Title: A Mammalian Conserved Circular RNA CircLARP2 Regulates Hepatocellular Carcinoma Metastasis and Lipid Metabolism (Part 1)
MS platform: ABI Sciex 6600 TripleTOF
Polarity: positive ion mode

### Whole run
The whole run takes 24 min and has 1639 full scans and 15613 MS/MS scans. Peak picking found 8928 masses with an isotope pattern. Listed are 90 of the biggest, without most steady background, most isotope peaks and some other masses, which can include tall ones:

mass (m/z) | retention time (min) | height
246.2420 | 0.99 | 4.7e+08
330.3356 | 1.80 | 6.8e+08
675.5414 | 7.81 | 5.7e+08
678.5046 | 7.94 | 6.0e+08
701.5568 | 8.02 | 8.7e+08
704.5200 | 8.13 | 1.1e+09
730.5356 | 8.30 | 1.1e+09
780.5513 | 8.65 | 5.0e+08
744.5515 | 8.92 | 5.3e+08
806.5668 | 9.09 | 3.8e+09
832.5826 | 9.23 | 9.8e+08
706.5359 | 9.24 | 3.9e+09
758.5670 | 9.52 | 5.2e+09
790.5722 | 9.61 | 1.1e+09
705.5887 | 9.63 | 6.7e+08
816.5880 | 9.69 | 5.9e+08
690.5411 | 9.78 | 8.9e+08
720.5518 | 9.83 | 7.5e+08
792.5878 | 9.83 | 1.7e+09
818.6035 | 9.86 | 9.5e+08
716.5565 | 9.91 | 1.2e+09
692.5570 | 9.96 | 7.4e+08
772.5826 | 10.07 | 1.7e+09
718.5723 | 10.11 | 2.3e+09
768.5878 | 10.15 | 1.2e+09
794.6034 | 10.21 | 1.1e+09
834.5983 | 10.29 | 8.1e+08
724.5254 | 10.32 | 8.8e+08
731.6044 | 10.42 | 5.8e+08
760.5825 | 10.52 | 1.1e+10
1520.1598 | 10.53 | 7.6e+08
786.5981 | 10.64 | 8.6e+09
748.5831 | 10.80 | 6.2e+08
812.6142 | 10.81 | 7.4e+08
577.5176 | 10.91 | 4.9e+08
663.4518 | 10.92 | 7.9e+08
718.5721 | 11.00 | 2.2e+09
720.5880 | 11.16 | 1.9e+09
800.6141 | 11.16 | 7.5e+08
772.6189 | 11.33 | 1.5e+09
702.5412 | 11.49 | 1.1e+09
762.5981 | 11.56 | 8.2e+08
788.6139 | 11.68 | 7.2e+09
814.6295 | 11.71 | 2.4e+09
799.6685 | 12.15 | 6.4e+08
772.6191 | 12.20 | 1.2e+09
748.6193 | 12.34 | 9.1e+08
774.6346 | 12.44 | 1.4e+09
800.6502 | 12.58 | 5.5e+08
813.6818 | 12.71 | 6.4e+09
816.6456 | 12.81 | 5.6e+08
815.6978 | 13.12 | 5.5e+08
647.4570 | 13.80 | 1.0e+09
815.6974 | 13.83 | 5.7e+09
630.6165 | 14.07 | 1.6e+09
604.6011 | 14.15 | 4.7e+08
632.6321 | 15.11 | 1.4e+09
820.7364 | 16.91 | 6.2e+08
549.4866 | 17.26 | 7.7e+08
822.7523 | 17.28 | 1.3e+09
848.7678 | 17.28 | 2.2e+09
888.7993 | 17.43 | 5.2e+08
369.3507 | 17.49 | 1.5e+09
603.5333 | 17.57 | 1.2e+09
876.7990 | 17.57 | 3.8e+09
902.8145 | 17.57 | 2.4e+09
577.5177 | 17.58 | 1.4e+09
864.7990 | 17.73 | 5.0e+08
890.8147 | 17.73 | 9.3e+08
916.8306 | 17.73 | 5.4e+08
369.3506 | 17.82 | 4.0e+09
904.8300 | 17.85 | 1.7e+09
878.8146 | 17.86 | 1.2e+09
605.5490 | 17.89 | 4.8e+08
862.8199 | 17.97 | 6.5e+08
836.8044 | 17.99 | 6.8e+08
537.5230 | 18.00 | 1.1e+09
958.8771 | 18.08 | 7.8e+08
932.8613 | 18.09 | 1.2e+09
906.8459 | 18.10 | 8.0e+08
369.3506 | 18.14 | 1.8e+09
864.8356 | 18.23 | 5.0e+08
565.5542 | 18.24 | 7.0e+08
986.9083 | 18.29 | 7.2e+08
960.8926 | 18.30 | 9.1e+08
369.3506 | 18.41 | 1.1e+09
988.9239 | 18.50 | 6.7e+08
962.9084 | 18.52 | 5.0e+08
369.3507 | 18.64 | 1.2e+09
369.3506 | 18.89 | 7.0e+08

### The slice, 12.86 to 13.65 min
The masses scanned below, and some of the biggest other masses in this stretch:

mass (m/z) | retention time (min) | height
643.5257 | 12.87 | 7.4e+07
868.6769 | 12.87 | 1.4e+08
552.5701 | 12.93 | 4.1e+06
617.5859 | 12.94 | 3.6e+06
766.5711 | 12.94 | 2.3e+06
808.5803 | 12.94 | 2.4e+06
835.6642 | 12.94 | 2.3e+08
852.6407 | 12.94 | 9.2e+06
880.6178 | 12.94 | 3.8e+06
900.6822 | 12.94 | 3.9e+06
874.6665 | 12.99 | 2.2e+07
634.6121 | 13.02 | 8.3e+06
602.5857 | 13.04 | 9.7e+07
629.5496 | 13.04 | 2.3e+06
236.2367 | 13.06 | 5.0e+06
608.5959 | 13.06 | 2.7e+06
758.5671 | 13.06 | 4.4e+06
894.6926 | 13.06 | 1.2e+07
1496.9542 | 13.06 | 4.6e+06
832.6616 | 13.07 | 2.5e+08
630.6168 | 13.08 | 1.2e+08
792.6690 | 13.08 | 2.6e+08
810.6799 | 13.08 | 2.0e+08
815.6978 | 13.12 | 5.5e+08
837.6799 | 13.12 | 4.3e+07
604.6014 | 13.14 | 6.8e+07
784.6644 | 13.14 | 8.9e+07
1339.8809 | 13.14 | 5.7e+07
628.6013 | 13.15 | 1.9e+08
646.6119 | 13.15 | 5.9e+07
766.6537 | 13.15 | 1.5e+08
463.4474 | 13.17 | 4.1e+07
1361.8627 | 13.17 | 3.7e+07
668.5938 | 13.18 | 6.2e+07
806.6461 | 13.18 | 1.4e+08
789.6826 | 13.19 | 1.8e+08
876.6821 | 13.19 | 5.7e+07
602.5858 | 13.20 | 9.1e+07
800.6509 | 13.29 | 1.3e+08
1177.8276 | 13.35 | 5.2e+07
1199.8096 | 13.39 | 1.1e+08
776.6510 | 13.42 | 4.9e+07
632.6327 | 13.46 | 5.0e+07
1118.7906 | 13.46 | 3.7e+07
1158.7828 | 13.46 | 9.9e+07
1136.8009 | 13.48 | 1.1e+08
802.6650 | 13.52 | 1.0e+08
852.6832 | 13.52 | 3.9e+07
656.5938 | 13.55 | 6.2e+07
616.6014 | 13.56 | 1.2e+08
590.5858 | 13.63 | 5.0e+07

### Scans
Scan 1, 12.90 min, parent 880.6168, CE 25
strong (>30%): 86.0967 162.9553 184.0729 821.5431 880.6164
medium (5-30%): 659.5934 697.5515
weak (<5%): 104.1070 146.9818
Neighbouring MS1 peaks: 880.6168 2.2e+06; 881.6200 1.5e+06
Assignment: Tentative composition C48H92KNO8P+. Another ion of the same compound would help confirm this.
Peak formulas, by exact mass: 86.0967: C5H12N+; 162.9553: C2H5KO4P+; 880.6164: precursor

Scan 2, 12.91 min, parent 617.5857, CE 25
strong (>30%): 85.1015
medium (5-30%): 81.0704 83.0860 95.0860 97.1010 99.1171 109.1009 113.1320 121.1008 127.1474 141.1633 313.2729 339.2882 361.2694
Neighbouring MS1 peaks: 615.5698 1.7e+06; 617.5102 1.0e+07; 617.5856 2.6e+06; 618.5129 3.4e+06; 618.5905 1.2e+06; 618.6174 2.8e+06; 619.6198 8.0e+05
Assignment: Tentative composition C41H77O3+. Another ion of the same compound would help confirm this. The spectrum may be mixed.
Peak formulas, by exact mass: 81.0704: C6H9+; 83.0860: C6H11+; 85.1015: C6H13+; 95.0860: C7H11+; 97.1010: C7H13+; 99.1171: C7H15+; 109.1009: C8H13+; 113.1320: C8H17+; 121.1008: C9H13+; 127.1474: C9H19+; 141.1633: C10H21+; 313.2729: C19H37O3+

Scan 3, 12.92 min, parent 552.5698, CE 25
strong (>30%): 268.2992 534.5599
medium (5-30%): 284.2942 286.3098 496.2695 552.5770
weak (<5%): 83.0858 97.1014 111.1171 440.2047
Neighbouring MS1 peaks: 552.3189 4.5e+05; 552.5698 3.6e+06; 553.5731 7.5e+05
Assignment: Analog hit: Cer 38:0;O2 | [M+H]+ | delta -44.0262 | -C2H4O. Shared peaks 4, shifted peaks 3. So [M+H]+ of C36H73NO2. The link is tentative.
Peak formulas, by exact mass: 97.1014: C7H13+; 111.1171: C8H15+; 268.2992: C18H38N+; 284.2942: C18H38NO+; 286.3098: C18H40NO+; 534.5599: C36H72NO+ loss of H2O; 552.5770: precursor

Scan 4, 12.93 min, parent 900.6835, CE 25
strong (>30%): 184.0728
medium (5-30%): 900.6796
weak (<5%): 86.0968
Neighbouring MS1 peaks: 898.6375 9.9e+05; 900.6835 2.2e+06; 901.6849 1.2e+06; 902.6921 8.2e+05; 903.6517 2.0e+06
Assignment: Composition C54H95NO7P+; not identified further.
Peak formulas, by exact mass: 86.0968: C5H12N+; 184.0728: C5H15NO4P+; 900.6796: precursor

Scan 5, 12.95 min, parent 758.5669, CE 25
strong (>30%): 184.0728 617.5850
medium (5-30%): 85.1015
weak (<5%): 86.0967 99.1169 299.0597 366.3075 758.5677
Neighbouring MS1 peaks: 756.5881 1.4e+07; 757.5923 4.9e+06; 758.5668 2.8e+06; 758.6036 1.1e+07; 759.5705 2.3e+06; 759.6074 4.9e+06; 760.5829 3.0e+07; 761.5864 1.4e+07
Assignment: [M+H]+ of PC 34:2, C42H80NO8P.
Peak formulas, by exact mass: 85.1015: C6H13+; 184.0728: C5H15NO4P+; 758.5677: precursor

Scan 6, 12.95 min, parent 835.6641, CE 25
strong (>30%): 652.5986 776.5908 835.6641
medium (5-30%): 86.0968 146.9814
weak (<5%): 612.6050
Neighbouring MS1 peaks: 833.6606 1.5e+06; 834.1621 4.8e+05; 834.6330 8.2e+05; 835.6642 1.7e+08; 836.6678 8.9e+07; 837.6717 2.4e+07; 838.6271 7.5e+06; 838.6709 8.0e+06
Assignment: [M+Na]+ of SM 42:2;O2, C47H93N2O6P.
Peak formulas, by exact mass: 86.0968: C5H12N+; 146.9814: C2H5NaO4P+; 652.5986: C42H79NNaO2+; 776.5908: C44H84NNaO6P+ loss of C3H9N; 835.6641: precursor

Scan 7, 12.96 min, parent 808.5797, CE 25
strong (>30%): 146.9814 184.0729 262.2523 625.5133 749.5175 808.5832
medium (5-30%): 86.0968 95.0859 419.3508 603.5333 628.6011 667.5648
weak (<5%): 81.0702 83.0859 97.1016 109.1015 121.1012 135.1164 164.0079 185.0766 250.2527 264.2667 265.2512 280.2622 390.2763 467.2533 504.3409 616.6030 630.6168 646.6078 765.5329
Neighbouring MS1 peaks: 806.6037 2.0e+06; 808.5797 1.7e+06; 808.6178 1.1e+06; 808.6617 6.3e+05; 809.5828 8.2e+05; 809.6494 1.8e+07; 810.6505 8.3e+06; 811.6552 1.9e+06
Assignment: Tentative composition C44H84NNaO8P+. The spectrum may be mixed.
Peak formulas, by exact mass: 81.0702: C6H9+; 86.0968: C5H12N+; 95.0859: C7H11+; 146.9814: C2H5NaO4P+; 164.0079: C2H8NNaO4P+; 250.2527: C17H32N+; 262.2523: C18H32N+; 264.2667: C16H35NNa+; 419.3508: C25H48NaO3+; 808.5832: precursor

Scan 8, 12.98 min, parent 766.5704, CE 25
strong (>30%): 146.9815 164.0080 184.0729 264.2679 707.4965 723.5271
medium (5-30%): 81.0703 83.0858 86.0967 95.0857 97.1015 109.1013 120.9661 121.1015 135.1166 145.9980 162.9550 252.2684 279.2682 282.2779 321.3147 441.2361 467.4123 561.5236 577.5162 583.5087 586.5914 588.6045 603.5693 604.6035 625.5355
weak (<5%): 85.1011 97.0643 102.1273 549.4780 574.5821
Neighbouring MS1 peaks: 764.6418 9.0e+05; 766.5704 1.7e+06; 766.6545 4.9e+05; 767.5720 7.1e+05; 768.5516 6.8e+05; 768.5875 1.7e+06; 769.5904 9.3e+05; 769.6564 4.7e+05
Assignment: Composition C44H81NO7P+; not identified further. Likely class: Glycerophospholipids. This scan alone may not settle the call.
Peak formulas, by exact mass: 81.0703: C6H9+; 83.0858: C6H11+; 86.0967: C5H12N+; 95.0857: C7H11+; 97.0643: C6H9O+; 97.1015: C7H13+; 102.1273: C6H16N+; 109.1013: C8H13+; 121.1015: C9H13+; 135.1166: C10H15+; 184.0729: C5H15NO4P+; 252.2684: C17H34N+; 264.2679: C18H34N+; 279.2682: C19H35O+; 321.3147: C22H41O+; 561.5236: C37H69O3+; 583.5087: C39H67O3+; 586.5914: C40H76NO+; 604.6035: C40H78NO2+

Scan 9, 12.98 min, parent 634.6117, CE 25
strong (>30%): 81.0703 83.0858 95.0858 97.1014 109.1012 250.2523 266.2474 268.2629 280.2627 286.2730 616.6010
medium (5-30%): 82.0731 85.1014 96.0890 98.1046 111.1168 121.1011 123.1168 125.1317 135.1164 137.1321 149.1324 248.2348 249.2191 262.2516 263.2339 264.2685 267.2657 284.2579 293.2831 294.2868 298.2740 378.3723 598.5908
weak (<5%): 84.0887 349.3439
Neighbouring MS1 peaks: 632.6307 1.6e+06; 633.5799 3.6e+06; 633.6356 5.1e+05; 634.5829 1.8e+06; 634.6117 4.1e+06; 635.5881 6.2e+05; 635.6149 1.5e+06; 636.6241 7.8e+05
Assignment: Composition C41H80NO3+; not identified further.
Peak formulas, by exact mass: 81.0703: C6H9+; 83.0858: C6H11+; 85.1014: C6H13+; 95.0858: C7H11+; 97.1014: C7H13+; 109.1012: C8H13+; 111.1168: C8H15+; 121.1011: C9H13+; 123.1168: C9H15+; 125.1317: C9H17+; 135.1164: C10H15+; 137.1321: C10H17+; 149.1324: C11H17+; 250.2523: C17H32N+; 264.2685: C18H34N+; 266.2474: C17H32NO+; 268.2629: C17H34NO+; 280.2627: C18H34NO+; 284.2579: C17H34NO2+; 293.2831: C20H37O+; 298.2740: C18H36NO2+; 378.3723: C25H48NO+; 598.5908: C41H76NO+ loss of 2 H2O

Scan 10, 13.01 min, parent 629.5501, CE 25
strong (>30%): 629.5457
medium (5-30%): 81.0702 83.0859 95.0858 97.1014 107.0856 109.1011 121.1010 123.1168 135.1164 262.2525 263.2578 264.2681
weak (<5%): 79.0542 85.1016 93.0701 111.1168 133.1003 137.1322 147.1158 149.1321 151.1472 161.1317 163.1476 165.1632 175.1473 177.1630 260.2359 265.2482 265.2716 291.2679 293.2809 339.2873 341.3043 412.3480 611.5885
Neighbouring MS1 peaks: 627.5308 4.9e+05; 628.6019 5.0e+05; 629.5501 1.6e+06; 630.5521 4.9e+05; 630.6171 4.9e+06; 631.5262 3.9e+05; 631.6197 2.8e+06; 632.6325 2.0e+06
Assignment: Fragments with one fitting formula: 149.1321 C11H17+, 137.1322 C10H17+, 135.1164 C10H15+, 123.1168 C9H15+, 121.1010 C9H13+, 111.1168 C8H15+, 109.1011 C8H13+, 107.0856 C8H11+, 97.1014 C7H13+, 95.0858 C7H11+, 93.0701 C7H9+, 85.1016 C6H13+, 83.0859 C6H11+, 81.0702 C6H9+, 79.0542 C6H7+. Formula: undetermined. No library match.

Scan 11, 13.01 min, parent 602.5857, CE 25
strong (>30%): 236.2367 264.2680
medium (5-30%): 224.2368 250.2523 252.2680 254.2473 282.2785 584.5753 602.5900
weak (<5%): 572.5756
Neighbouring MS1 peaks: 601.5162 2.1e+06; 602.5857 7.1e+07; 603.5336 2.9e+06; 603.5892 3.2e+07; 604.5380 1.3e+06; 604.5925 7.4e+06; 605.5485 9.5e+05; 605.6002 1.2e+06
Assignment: Composition C40H76NO2+; not identified further. Likely class: Sphingolipids.
Peak formulas, by exact mass: 224.2368: C15H30N+; 236.2367: C16H30N+; 250.2523: C17H32N+; 252.2680: C17H34N+; 254.2473: C16H32NO+; 264.2680: C18H34N+; 282.2785: C18H36NO+; 584.5753: C40H74NO+ loss of H2O; 602.5900: precursor

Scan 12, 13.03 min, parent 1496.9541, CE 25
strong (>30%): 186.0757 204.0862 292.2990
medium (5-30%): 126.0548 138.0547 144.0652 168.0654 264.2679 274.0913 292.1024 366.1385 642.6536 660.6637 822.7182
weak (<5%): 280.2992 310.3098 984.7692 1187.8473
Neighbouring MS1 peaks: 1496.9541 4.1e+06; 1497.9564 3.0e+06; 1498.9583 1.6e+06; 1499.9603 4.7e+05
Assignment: Tentatively GM2 d20:1/24:0, CCCCCCCCCCCCCCCC=CC(O)C(COC1OC(CO)C(OC2OC(CO)C(OC3OC(CO)C(O)C(O)C3NC(C)=O)C(OC3(C(=O)O)CC(O)C(NC(C)=O)C(C(O)C(O)CO)O3)C2O)C(O)C1O)NC(=O)CCCCCCCCCCCCCCCCCCCCCCC or a related isomer (C75H137N3O26, [M+H]+).
Peak formulas, by exact mass: 126.0548: C6H8NO2+; 138.0547: C7H8NO2+; 144.0652: C6H10NO3+; 168.0654: C8H10NO3+; 186.0757: C8H12NO4+; 204.0862: C8H14NO5+; 264.2679: C18H34N+; 274.0913: C11H16NO7+; 292.1024: C11H18NO8+; 292.2990: C20H38N+; 310.3098: C20H40NO+
Possible structures for C75H137N3O26 [M+H]+ (probability): GM2 d20:1/24:0, CCCCCCCCCCCCCCCC=CC(O)C(COC1OC(CO)C(OC2OC(CO)C(OC3OC(CO)C(O)C(O)C3NC(C)=O)C(OC3(C(=O)O)CC(O)C(NC(C)=O)C(C(O)C(O)CO)O3)C2O)C(O)C1O)NC(=O)CCCCCCCCCCCCCCCCCCCCCCC, p=0.40; GM2 d18:1/26:0, CCCCCCCCCCCCCC=CC(O)C(COC1OC(CO)C(OC2OC(CO)C(OC3OC(CO)C(O)C(O)C3NC(C)=O)C(OC3(C(=O)O)CC(O)C(NC(C)=O)C(C(O)C(O)CO)O3)C2O)C(O)C1O)NC(=O)CCCCCCCCCCCCCCCCCCCCCCCCC, p=0.10; other, p=0.50

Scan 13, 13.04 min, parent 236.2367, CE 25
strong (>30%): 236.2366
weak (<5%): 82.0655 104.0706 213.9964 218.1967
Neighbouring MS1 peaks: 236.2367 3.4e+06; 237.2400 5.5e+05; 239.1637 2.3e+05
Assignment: Comes out with scan 11, whose fragments include this mass, so it may be a piece broken off in the ion source. Going by this scan only: Composition C16H30N+; not identified further.
Peak formulas, by exact mass: 82.0655: C5H8N+; 236.2366: precursor

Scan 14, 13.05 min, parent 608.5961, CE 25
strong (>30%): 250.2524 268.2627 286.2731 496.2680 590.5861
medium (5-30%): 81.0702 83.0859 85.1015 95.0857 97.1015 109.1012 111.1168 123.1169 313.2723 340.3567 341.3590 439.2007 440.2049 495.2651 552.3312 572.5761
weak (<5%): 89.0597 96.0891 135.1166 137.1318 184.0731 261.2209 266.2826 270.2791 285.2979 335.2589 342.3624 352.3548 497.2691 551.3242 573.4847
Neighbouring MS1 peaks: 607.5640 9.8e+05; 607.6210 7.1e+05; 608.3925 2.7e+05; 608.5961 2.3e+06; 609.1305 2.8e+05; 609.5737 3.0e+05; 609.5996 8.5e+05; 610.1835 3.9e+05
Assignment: C39H78NO3+; most likely C39H77NO3 as [M+H]+. No structure assigned.
Peak formulas, by exact mass: 81.0702: C6H9+; 83.0859: C6H11+; 85.1015: C6H13+; 95.0857: C7H11+; 97.1015: C7H13+; 109.1012: C8H13+; 111.1168: C8H15+; 123.1169: C9H15+; 137.1318: C10H17+; 250.2524: C17H32N+; 268.2627: C17H34NO+; 340.3567: C22H46NO+; 572.5761: C39H74NO+ loss of 2 H2O; 590.5861: C39H76NO2+ loss of H2O

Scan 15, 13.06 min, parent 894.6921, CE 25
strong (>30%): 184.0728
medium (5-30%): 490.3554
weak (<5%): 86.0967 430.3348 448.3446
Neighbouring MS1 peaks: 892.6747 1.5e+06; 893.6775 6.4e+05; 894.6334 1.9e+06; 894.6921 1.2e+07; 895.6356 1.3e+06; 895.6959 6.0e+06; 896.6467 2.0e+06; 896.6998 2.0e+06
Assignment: PC 44:4, C52H96NO8P, [M+H]+; phosphatidylcholine by its class-specific fragments. Sum composition; the individual chains are not resolved.
Peak formulas, by exact mass: 184.0728: C5H15NO4P+

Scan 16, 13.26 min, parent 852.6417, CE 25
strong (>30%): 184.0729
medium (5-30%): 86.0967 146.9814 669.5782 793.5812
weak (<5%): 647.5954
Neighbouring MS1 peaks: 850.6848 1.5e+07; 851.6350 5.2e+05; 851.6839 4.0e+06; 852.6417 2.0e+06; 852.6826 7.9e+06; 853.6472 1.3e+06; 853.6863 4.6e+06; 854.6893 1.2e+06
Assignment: Tentative composition C49H91NO8P+. The spectrum may be mixed.
Peak formulas, by exact mass: 86.0967: C5H12N+; 184.0729: C5H15NO4P+

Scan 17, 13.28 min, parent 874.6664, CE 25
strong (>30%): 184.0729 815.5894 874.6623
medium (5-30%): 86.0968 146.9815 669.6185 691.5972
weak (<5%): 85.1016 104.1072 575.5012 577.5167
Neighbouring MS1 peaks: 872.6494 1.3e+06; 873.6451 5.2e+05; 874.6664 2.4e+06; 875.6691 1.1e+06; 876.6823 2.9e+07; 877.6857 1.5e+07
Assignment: Tentative composition C52H93NO7P+. Another ion of the same compound would help confirm this.
Peak formulas, by exact mass: 86.0968: C5H12N+; 184.0729: C5H15NO4P+; 669.6185: C45H81O3+; 874.6623: precursor

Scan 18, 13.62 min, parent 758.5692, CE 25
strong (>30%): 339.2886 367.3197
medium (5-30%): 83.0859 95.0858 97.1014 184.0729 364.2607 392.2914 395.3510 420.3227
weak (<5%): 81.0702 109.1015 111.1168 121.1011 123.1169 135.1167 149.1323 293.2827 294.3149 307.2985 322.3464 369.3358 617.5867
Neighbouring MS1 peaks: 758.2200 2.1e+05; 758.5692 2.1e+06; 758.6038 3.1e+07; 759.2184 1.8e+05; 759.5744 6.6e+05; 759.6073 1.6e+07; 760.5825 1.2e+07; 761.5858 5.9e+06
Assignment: Tentative composition C42H81NO8P+.
Peak formulas, by exact mass: 81.0702: C6H9+; 83.0859: C6H11+; 95.0858: C7H11+; 97.1014: C7H13+; 109.1015: C8H13+; 184.0729: C5H15NO4P+; 294.3149: C20H40N+; 339.2886: C21H39O3+; 364.2607: C18H39NO4P+; 367.3197: C23H43O3+; 392.2914: C24H40O4+•; 395.3510: C25H47O3+; 420.3227: C22H47NO4P+

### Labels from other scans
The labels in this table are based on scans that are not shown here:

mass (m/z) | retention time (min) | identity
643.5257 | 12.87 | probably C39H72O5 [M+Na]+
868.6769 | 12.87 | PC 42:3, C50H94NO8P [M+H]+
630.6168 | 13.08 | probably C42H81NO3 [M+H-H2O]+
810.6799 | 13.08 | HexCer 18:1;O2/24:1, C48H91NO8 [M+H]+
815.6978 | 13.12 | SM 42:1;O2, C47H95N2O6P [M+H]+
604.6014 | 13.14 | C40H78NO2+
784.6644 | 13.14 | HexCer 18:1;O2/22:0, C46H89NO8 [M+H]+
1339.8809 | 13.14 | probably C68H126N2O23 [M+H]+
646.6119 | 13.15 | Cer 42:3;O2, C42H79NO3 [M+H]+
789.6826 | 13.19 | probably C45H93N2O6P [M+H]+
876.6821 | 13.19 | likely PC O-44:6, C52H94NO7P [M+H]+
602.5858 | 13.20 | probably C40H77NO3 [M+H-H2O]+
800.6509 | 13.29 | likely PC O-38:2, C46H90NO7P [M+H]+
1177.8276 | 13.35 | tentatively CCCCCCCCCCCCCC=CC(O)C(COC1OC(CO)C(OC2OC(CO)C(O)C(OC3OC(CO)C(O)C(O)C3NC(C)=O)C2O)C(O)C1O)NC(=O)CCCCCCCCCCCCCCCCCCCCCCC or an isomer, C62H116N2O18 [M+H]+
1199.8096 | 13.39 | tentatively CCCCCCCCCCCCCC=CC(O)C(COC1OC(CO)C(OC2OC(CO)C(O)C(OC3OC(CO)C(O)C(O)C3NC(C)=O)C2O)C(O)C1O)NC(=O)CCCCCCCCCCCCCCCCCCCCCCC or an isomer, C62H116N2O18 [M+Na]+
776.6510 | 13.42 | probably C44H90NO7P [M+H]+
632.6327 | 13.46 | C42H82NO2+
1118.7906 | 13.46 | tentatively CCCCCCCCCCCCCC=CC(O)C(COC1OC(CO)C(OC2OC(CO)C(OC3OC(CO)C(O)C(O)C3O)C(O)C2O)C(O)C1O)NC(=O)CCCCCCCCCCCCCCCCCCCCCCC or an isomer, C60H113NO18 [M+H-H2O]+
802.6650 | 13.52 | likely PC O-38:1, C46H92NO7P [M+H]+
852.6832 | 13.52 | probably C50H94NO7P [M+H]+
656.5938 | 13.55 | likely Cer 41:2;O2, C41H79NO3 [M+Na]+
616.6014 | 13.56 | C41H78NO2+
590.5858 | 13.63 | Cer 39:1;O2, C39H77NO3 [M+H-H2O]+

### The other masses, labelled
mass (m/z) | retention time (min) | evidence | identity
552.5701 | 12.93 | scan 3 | probably C36H73NO2 [M+H]+
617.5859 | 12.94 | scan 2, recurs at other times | tentatively C41H77O3+ (the spectrum may be mixed) (perhaps background, or a peak's tail)
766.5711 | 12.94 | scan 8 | probably C44H81NO7P+
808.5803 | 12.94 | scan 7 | tentatively C44H84NNaO8P+ (the spectrum may be mixed)
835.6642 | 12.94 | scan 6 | SM 42:2;O2, C47H93N2O6P [M+Na]+
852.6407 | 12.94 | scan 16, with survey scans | probably an isotope peak of 851.6353, and not the ion that its scan alone suggests
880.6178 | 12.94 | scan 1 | tentatively C48H92KNO8P+
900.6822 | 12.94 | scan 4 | C54H95NO7P+
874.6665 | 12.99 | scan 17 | tentatively C52H93NO7P+
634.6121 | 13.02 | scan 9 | C41H80NO3+
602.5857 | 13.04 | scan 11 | C40H76NO2+
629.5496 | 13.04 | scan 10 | no label
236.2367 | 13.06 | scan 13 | C16H30N+
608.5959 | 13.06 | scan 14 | probably C39H77NO3 [M+H]+
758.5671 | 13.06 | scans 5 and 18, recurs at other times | PC 34:2, C42H80NO8P [M+H]+ (perhaps background, or a peak's tail)
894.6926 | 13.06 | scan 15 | PC 44:4, C52H96NO8P [M+H]+
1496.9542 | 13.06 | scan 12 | tentatively GM2 d20:1/24:0 or an isomer, C75H137N3O26 [M+H]+
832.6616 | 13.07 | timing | probably [M+Na]+ of the molecule that gives 810.6799 (HexCer 18:1;O2/24:1)
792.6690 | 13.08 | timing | probably [M+H-H2O]+ of the molecule that gives 810.6799 (HexCer 18:1;O2/24:1)
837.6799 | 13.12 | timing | probably [M+Na]+ of the molecule that gives 815.6978 (SM 42:1;O2)
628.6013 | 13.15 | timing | probably [M+H-H2O]+ of the molecule that gives 646.6119 (Cer 42:3;O2)
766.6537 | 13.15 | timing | probably [M+H-H2O]+ of the molecule that gives 784.6644 (HexCer 18:1;O2/22:0)
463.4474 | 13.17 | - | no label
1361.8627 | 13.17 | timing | probably [M+Na]+ of the molecule that gives 1339.8809 (C68H126N2O23)
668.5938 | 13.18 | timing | probably [M+Na]+ of the molecule that gives 646.6119 (Cer 42:3;O2)
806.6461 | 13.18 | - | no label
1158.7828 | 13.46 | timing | probably [M+Na]+ of the molecule that gives 1118.7906 (C60H113NO18)
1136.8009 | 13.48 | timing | probably [M+H]+ of the molecule that gives 1118.7906 (C60H113NO18)

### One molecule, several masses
- At 13.08 min, 3 masses probably come from one molecule, HexCer 18:1;O2/24:1 (C48H91NO8): 810.6799 [M+H]+, 832.6616 [M+Na]+ and 792.6690 [M+H-H2O]+.
- At 13.12 min, 2 masses probably come from one molecule, SM 42:1;O2 (C47H95N2O6P): 815.6978 [M+H]+ and 837.6799 [M+Na]+.
- At 13.14 min, 2 masses probably come from one molecule, HexCer 18:1;O2/22:0 (C46H89NO8): 784.6644 [M+H]+ and 766.6537 [M+H-H2O]+.
- At 13.14 min, 2 masses probably come from one molecule, C68H126N2O23: 1339.8809 [M+H]+ and 1361.8627 [M+Na]+.
- At 13.15 min, 3 masses probably come from one molecule, Cer 42:3;O2 (C42H79NO3): 646.6119 [M+H]+, 668.5938 [M+Na]+ and 628.6013 [M+H-H2O]+.
- At 13.46 min, 3 masses probably come from one molecule, tentatively CCCCCCCCCCCCCC=CC(O)C(COC1OC(CO)C(OC2OC(CO)C(OC3OC(CO)C(O)C(O)C3O)C(O)C2O)C(O)C1O)NC(=O)CCCCCCCCCCCCCCCCCCCCCCC or an isomer (C60H113NO18): 1118.7906 [M+H-H2O]+, 1136.8009 [M+H]+ and 1158.7828 [M+Na]+.